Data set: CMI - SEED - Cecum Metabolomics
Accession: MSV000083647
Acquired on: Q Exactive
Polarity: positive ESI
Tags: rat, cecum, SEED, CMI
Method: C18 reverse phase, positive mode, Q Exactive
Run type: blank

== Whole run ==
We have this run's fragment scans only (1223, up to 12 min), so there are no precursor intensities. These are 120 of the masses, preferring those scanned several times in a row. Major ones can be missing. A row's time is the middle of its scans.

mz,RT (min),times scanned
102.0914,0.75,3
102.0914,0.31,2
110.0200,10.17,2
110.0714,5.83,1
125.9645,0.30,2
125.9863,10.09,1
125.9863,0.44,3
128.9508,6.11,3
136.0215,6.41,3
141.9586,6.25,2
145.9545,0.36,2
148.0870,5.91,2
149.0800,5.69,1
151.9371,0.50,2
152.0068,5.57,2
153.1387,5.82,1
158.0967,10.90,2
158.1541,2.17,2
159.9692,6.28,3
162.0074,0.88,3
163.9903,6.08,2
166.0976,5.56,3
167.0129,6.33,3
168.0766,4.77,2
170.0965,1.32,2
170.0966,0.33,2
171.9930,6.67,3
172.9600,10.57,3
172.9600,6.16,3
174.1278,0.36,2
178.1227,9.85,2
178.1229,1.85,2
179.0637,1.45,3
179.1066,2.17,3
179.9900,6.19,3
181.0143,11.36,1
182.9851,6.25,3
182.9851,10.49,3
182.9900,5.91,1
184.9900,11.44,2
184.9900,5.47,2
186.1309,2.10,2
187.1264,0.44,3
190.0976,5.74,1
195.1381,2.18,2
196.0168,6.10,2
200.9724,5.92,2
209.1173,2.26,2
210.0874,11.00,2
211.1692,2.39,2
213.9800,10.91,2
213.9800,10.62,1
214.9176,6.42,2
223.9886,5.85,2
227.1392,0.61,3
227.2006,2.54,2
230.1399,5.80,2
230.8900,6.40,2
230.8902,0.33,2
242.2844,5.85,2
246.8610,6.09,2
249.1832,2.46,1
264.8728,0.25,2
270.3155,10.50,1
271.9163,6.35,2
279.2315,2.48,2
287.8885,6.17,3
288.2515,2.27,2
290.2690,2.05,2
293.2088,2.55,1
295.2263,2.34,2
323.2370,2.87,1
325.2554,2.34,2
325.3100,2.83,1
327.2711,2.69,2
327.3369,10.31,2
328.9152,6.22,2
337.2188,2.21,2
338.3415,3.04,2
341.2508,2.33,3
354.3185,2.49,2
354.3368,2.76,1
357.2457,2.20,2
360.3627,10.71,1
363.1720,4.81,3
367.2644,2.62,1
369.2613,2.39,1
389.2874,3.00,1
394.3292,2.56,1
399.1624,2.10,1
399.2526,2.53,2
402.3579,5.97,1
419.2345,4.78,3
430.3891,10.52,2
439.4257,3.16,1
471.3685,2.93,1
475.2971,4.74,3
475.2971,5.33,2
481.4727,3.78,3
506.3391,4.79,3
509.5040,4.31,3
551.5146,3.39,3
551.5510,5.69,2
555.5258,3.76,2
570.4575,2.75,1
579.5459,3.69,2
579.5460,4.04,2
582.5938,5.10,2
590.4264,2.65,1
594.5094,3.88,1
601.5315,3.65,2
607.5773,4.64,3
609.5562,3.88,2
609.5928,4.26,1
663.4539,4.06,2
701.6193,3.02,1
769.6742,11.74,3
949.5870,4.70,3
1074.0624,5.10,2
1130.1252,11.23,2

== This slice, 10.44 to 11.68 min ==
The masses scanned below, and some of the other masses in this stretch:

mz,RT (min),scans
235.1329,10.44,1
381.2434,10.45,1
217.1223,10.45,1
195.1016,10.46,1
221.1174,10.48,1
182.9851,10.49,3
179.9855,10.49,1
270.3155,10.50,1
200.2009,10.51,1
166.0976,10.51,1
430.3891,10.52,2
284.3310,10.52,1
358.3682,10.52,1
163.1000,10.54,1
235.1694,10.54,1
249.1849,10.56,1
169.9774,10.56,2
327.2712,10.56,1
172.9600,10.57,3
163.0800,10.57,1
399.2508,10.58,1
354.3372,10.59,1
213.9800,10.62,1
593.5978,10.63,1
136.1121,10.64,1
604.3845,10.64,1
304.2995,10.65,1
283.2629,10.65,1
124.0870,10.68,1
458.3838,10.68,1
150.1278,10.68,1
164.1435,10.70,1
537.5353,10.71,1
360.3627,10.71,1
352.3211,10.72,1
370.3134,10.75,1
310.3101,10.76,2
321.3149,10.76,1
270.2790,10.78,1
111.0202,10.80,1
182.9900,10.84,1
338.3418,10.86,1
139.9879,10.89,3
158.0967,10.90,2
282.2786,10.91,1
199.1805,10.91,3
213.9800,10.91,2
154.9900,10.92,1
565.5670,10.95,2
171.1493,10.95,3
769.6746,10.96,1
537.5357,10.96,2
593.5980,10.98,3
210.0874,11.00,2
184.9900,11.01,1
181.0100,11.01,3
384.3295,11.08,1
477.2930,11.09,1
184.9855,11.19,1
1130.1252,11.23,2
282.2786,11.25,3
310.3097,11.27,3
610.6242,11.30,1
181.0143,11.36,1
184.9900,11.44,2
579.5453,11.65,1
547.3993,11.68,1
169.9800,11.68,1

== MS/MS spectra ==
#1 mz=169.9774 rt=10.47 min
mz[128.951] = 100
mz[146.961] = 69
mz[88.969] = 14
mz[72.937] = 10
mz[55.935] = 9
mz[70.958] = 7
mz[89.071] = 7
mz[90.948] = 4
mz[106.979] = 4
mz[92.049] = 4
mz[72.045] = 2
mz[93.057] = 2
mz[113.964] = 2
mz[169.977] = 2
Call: Reads as inorganic or metal-containing ion.

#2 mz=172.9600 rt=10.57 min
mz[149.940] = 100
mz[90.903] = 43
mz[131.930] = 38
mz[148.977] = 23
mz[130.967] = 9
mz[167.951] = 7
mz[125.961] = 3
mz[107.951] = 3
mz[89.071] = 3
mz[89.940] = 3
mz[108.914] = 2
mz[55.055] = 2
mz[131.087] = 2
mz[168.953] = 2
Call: Reads as inorganic or metal-containing ion.

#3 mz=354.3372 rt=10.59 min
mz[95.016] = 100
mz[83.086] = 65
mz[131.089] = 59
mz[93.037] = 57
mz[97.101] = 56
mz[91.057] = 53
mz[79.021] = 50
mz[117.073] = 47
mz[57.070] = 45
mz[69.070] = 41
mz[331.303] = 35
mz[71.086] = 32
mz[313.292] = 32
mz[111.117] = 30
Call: Small ions: 97.101 C7H13+, 83.086 C6H11+, 71.086 C5H11+, 69.070 C5H9+, 57.070 C4H9+. No confident formula. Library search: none.

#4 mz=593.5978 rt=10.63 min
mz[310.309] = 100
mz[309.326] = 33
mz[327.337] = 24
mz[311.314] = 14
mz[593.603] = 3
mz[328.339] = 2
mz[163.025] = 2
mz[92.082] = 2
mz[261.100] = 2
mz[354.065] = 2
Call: Tentatively CCCCCCCCCCCCCCCCCC(=O)NCCNC(=O)CCCCCCCCCCCCCCCCC or a related isomer (C38H76N2O2, [M+H]+). Likely class: Fatty Acyls.
Chance of each structure for C38H76N2O2 [M+H]+:
- CCCCCCCCCCCCCCCCCC(=O)NCCNC(=O)CCCCCCCCCCCCCCCCC 0.44
- none of these 0.56

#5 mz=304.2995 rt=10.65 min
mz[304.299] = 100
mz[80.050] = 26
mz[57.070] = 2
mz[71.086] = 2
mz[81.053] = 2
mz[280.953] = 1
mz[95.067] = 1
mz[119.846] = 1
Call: Cetylpyridinium, CCCCCCCCCCCCCCCC[n+]1ccccc1 or a close isomer (C21H38N, [M]+). Likely class: Pyridines and derivatives.

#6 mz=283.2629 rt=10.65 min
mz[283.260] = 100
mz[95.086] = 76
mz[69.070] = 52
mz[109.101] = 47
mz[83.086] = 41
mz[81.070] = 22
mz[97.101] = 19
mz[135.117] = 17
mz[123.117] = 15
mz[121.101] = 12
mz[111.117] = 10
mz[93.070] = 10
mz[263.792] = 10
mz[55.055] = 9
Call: Tentative: FA 18:1 (C18H34O2, [M+H]+). Belongs to fatty acid.

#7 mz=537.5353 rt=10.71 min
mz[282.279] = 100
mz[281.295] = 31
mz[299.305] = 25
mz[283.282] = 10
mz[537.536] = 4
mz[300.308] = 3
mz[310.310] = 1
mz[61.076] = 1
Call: Tentatively N-[2-(hexadecanoylamino)ethyl]hexadecanamide, CCCCCCCCCCCCCCCC(=O)NCCNC(=O)CCCCCCCCCCCCCCC or a related isomer (C34H68N2O2, [M+H]+). Likely class: Fatty Acyls.
Chance of each structure for C34H68N2O2 [M+H]+:
- N-[2-(hexadecanoylamino)ethyl]hexadecanamide, CCCCCCCCCCCCCCCC(=O)NCCNC(=O)CCCCCCCCCCCCCCC 0.40
- none of these 0.60

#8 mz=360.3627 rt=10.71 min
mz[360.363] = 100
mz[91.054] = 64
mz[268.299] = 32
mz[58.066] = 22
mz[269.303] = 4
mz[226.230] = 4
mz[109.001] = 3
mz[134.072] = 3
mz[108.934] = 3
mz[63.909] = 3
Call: Cetalkonium, CCCCCCCCCCCCCCCC[N+](C)(C)Cc1ccccc1 or a close isomer (C25H46N, [M]+). Likely class: Benzene and substituted derivatives.

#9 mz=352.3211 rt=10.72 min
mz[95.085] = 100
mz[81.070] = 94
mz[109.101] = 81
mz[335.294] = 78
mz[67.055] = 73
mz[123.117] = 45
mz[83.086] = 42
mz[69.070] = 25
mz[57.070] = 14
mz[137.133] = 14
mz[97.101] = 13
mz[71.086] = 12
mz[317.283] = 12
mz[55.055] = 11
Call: Likely formula C22H38O2 ([M+NH4]+, ion C22H42NO2+). Likely class: Fatty Acyls.

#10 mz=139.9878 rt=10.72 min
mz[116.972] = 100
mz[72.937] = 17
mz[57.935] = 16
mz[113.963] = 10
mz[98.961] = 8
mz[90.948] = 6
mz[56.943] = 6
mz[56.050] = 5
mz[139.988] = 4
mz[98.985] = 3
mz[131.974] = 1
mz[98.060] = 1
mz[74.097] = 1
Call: Reads as inorganic or metal-containing ion.

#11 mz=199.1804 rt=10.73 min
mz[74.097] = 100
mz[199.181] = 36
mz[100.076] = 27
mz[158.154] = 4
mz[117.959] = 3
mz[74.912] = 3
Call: Likely formula C11H22N2O ([M+H]+, ion C11H23N2O+).
Chance of each structure for C11H22N2O [M+H]+:
- 3-cyclohexyl-1,1-diethylurea, CCN(CC)C(=O)NC1CCCCC1 0.26
- none of these 0.74

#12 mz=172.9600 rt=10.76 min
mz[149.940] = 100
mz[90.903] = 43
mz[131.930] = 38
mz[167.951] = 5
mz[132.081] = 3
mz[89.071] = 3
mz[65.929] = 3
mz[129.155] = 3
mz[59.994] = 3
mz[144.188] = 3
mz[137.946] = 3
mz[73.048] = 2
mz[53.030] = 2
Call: Reads as inorganic or metal-containing ion.

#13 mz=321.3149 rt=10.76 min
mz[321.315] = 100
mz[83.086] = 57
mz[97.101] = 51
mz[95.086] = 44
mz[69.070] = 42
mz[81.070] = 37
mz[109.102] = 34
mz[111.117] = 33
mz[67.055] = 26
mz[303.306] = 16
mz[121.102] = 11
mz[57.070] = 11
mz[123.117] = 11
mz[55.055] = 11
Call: Composition C22H41O+; not identified further. Likely class: Fatty Acyls.

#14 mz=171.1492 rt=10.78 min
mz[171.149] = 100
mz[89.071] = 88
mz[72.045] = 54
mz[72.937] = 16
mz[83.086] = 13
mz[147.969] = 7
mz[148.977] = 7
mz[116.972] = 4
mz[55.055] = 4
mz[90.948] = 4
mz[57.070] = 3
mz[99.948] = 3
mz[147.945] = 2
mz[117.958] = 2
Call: Likely formula C9H18N2O ([M+H]+, ion C9H19N2O+).
Chance of each structure for C9H18N2O [M+H]+:
- 3-Cyclohexyl-1,1-dimethylurea, CN(C)C(=O)NC1CCCCC1 0.29
- none of these 0.71

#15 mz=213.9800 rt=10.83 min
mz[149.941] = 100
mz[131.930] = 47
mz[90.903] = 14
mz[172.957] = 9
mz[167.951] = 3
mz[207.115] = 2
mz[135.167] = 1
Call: Reads as inorganic or metal-containing ion.

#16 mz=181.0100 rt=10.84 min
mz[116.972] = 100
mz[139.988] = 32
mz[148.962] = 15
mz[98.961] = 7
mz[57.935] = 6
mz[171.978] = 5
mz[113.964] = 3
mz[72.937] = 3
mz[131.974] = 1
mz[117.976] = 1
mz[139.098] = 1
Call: Reads as inorganic or metal-containing ion.

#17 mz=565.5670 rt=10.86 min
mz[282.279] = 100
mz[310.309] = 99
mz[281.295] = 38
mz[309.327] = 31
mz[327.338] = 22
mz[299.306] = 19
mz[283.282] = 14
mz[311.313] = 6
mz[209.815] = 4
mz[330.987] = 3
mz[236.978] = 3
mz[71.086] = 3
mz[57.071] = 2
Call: Tentatively N-[2-(hexadecanoylamino)ethyl]octadecanamide, CCCCCCCCCCCCCCCCCC(=O)NCCNC(=O)CCCCCCCCCCCCCCC or a related isomer (C36H72N2O2, [M+H]+).
Chance of each structure for C36H72N2O2 [M+H]+:
- N-[2-(hexadecanoylamino)ethyl]octadecanamide, CCCCCCCCCCCCCCCCCC(=O)NCCNC(=O)CCCCCCCCCCCCCCC 0.43
- none of these 0.57

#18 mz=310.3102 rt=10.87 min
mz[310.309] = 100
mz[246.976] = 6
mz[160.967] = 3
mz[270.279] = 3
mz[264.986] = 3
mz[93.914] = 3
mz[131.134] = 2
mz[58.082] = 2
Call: Composition C20H40NO+; not identified further. May be an in-source fragment.

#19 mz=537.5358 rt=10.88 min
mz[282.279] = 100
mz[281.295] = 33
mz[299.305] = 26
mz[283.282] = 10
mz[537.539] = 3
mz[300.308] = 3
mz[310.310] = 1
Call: Tentatively N-[2-(hexadecanoylamino)ethyl]hexadecanamide, CCCCCCCCCCCCCCCC(=O)NCCNC(=O)CCCCCCCCCCCCCCC or a related isomer (C34H68N2O2, [M+H]+). Likely class: Fatty Acyls.
Chance of each structure for C34H68N2O2 [M+H]+:
- N-[2-(hexadecanoylamino)ethyl]hexadecanamide, CCCCCCCCCCCCCCCC(=O)NCCNC(=O)CCCCCCCCCCCCCCC 0.40
- none of these 0.60

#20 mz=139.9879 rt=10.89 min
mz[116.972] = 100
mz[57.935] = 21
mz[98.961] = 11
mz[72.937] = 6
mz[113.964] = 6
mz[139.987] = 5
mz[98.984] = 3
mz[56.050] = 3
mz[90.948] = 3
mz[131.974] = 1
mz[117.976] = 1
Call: Reads as inorganic or metal-containing ion.

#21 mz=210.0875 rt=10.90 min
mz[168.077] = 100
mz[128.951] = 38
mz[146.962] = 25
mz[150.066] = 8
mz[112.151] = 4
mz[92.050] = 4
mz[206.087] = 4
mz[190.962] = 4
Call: Precursor loses C2H2O to 168.077. Likely formula C9H11N3O3 ([M+H]+, ion C9H12N3O3+).

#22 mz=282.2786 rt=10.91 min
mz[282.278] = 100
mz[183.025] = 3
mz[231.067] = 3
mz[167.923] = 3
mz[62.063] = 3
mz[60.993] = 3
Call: Tentative composition C18H36NO+. May be an in-source fragment.

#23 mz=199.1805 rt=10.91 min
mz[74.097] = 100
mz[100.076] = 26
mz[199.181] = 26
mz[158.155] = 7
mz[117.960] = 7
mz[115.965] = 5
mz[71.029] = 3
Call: Fragments: 158.155 C9H20NO+, 100.076 C5H10NO+, 74.097 C4H12N+. Likely formula C11H22N2O ([M+H]+, ion C11H23N2O+).
Chance of each structure for C11H22N2O [M+H]+:
- 3-cyclohexyl-1,1-diethylurea, CCN(CC)C(=O)NC1CCCCC1 0.19
- none of these 0.81

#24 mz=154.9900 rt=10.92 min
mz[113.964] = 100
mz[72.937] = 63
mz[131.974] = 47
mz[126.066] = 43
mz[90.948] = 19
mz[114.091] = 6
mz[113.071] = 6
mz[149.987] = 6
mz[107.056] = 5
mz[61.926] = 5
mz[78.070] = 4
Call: Reads as inorganic or metal-containing ion.

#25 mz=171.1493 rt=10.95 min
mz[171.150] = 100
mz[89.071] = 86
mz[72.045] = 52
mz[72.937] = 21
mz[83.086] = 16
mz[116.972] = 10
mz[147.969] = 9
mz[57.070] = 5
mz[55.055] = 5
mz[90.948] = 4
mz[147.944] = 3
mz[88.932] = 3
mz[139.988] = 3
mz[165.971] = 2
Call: Likely formula C9H18N2O ([M+H]+, ion C9H19N2O+).
Chance of each structure for C9H18N2O [M+H]+:
- 3-Cyclohexyl-1,1-dimethylurea, CN(C)C(=O)NC1CCCCC1 0.29
- none of these 0.71

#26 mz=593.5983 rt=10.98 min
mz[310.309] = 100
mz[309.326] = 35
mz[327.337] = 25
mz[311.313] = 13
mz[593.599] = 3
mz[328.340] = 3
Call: Assigned product ions: 327.337 C20H43N2O+, 310.309 C20H40NO+, 309.326 C20H41N2+. Tentatively CCCCCCCCCCCCCCCCCC(=O)NCCNC(=O)CCCCCCCCCCCCCCCCC or a related isomer (C38H76N2O2, [M+H]+). Likely class: Fatty Acyls.
Chance of each structure for C38H76N2O2 [M+H]+:
- CCCCCCCCCCCCCCCCCC(=O)NCCNC(=O)CCCCCCCCCCCCCCCCC 0.44
- none of these 0.56

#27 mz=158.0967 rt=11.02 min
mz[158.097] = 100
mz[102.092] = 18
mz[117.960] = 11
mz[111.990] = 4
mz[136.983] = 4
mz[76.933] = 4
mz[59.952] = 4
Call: Reads as inorganic or metal-containing ion. A better scan would help confirm this.

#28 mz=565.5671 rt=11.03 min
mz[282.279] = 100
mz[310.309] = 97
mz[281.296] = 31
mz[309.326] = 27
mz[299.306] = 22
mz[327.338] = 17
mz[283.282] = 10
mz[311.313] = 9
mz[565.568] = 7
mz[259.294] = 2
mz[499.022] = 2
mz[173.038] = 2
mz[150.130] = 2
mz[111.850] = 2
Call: Assigned product ions: 310.309 C20H40NO+, 282.279 C18H36NO+, 281.296 C18H37N2+. Tentatively N-[2-(hexadecanoylamino)ethyl]octadecanamide, CCCCCCCCCCCCCCCCCC(=O)NCCNC(=O)CCCCCCCCCCCCCCC or a related isomer (C36H72N2O2, [M+H]+). Likely class: Fatty Acyls.
Chance of each structure for C36H72N2O2 [M+H]+:
- N-[2-(hexadecanoylamino)ethyl]octadecanamide, CCCCCCCCCCCCCCCCCC(=O)NCCNC(=O)CCCCCCCCCCCCCCC 0.43
- none of these 0.57

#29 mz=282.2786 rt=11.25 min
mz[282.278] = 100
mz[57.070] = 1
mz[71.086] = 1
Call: Tentative composition C18H36NO+. A better scan would help confirm this.

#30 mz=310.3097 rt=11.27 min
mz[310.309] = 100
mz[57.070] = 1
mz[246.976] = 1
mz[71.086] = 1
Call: Peaks explained: 71.086 C5H11+, 57.070 C4H9+. Composition C20H40NO+; not identified further.

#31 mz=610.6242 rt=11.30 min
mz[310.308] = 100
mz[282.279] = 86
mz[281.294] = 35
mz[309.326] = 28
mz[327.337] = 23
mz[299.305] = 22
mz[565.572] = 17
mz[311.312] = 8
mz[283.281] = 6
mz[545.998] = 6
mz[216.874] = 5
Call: Composition C38H80N3O2+; not identified further. This ion alone may not settle the call.

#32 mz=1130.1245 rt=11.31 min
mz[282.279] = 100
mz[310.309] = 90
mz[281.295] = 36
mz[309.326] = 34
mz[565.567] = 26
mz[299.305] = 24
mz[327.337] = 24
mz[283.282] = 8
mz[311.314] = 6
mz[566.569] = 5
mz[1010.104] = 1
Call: Assigned ions: 309.326 C20H41N2+, 299.305 C18H39N2O+, 282.279 C18H36NO+, 281.295 C18H37N2+. Composition C72H145N4O4+; not identified further.

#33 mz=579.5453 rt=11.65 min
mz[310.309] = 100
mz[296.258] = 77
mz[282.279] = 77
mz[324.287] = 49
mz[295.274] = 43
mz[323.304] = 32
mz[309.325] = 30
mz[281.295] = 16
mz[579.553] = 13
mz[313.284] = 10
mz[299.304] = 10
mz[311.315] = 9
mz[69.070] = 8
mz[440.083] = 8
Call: Tentative composition C36H71N2O3+.

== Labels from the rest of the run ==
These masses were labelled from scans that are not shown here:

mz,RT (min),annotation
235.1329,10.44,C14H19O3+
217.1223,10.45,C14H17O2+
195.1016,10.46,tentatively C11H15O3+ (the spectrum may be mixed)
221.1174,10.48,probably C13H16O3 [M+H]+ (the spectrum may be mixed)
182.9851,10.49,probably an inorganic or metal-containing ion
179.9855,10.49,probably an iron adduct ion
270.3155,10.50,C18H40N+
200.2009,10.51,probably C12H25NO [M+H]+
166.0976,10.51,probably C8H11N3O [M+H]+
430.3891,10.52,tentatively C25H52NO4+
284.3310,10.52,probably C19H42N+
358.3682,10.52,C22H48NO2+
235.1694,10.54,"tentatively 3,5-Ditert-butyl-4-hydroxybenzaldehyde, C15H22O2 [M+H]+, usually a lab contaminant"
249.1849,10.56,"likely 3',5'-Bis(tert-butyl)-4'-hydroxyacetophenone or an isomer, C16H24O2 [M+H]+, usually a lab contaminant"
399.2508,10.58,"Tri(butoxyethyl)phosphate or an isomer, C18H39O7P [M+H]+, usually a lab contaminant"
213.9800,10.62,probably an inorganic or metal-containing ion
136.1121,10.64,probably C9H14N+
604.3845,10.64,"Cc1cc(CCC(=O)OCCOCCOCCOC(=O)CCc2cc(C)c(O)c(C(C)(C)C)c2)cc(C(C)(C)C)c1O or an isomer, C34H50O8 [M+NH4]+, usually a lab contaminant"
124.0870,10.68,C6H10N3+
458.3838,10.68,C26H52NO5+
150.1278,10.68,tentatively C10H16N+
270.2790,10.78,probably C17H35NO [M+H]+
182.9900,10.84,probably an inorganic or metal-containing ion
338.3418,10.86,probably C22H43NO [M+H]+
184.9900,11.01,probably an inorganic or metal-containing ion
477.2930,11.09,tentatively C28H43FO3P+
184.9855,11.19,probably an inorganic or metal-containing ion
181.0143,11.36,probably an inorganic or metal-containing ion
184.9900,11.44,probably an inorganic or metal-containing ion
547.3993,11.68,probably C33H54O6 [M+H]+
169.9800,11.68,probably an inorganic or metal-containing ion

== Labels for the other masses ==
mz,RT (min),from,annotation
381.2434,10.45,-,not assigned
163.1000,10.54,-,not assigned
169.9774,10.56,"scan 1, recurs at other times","probably an inorganic or metal-containing ion (perhaps background, or a peak's tail)"
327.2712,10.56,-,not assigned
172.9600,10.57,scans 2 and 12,probably an inorganic or metal-containing ion
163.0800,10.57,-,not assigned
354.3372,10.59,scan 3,not assigned
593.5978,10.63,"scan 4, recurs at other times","tentatively CCCCCCCCCCCCCCCCCC(=O)NCCNC(=O)CCCCCCCCCCCCCCCCC or an isomer, C38H76N2O2 [M+H]+, usually a lab contaminant (perhaps background, or a peak's tail)"
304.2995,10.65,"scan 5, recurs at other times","Cetylpyridinium or an isomer, C21H38N [M]+, usually a lab contaminant (perhaps background, or a peak's tail)"
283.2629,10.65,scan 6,"tentatively FA 18:1 or an isomer, C18H34O2 [M+H]+"
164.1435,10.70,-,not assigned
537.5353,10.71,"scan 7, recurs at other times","tentatively N-[2-(hexadecanoylamino)ethyl]hexadecanamide or an isomer, C34H68N2O2 [M+H]+, usually a lab contaminant (perhaps background, or a peak's tail)"
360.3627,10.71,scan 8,"Cetalkonium or an isomer, C25H46N [M]+, usually a lab contaminant"
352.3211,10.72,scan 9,probably C22H38O2 [M+NH4]+
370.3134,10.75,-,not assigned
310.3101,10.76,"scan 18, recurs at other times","probably C20H40NO+ (perhaps background, or a peak's tail)"
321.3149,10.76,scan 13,C22H41O+
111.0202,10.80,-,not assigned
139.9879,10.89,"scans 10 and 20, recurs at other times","probably an inorganic or metal-containing ion (perhaps background, or a peak's tail)"
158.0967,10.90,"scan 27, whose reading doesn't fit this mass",not assigned
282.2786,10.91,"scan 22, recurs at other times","tentatively C18H36NO+ (perhaps background, or a peak's tail)"
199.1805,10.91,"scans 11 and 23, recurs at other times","probably C11H22N2O [M+H]+ (perhaps background, or a peak's tail)"
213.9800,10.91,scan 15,probably an inorganic or metal-containing ion
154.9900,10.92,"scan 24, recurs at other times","probably an inorganic or metal-containing ion (perhaps background, or a peak's tail)"
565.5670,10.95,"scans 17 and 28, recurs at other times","tentatively N-[2-(hexadecanoylamino)ethyl]octadecanamide or an isomer, C36H72N2O2 [M+H]+, usually a lab contaminant (perhaps background, or a peak's tail)"
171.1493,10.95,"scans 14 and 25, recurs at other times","probably C9H18N2O [M+H]+ (perhaps background, or a peak's tail)"
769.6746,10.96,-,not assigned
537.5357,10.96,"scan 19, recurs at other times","tentatively N-[2-(hexadecanoylamino)ethyl]hexadecanamide or an isomer, C34H68N2O2 [M+H]+, usually a lab contaminant (perhaps background, or a peak's tail)"
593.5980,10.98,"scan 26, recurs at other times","tentatively CCCCCCCCCCCCCCCCCC(=O)NCCNC(=O)CCCCCCCCCCCCCCCCC or an isomer, C38H76N2O2 [M+H]+, usually a lab contaminant (perhaps background, or a peak's tail)"
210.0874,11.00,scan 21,probably C9H11N3O3 [M+H]+
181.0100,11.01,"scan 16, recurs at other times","probably an inorganic or metal-containing ion (perhaps background, or a peak's tail)"
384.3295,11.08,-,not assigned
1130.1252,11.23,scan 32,C72H145N4O4+
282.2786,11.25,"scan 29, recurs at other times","tentatively C18H36NO+ (perhaps background, or a peak's tail)"
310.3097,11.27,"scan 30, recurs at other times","C20H40NO+ (perhaps background, or a peak's tail)"
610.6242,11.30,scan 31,probably C38H80N3O2+
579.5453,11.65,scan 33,tentatively C36H71N2O3+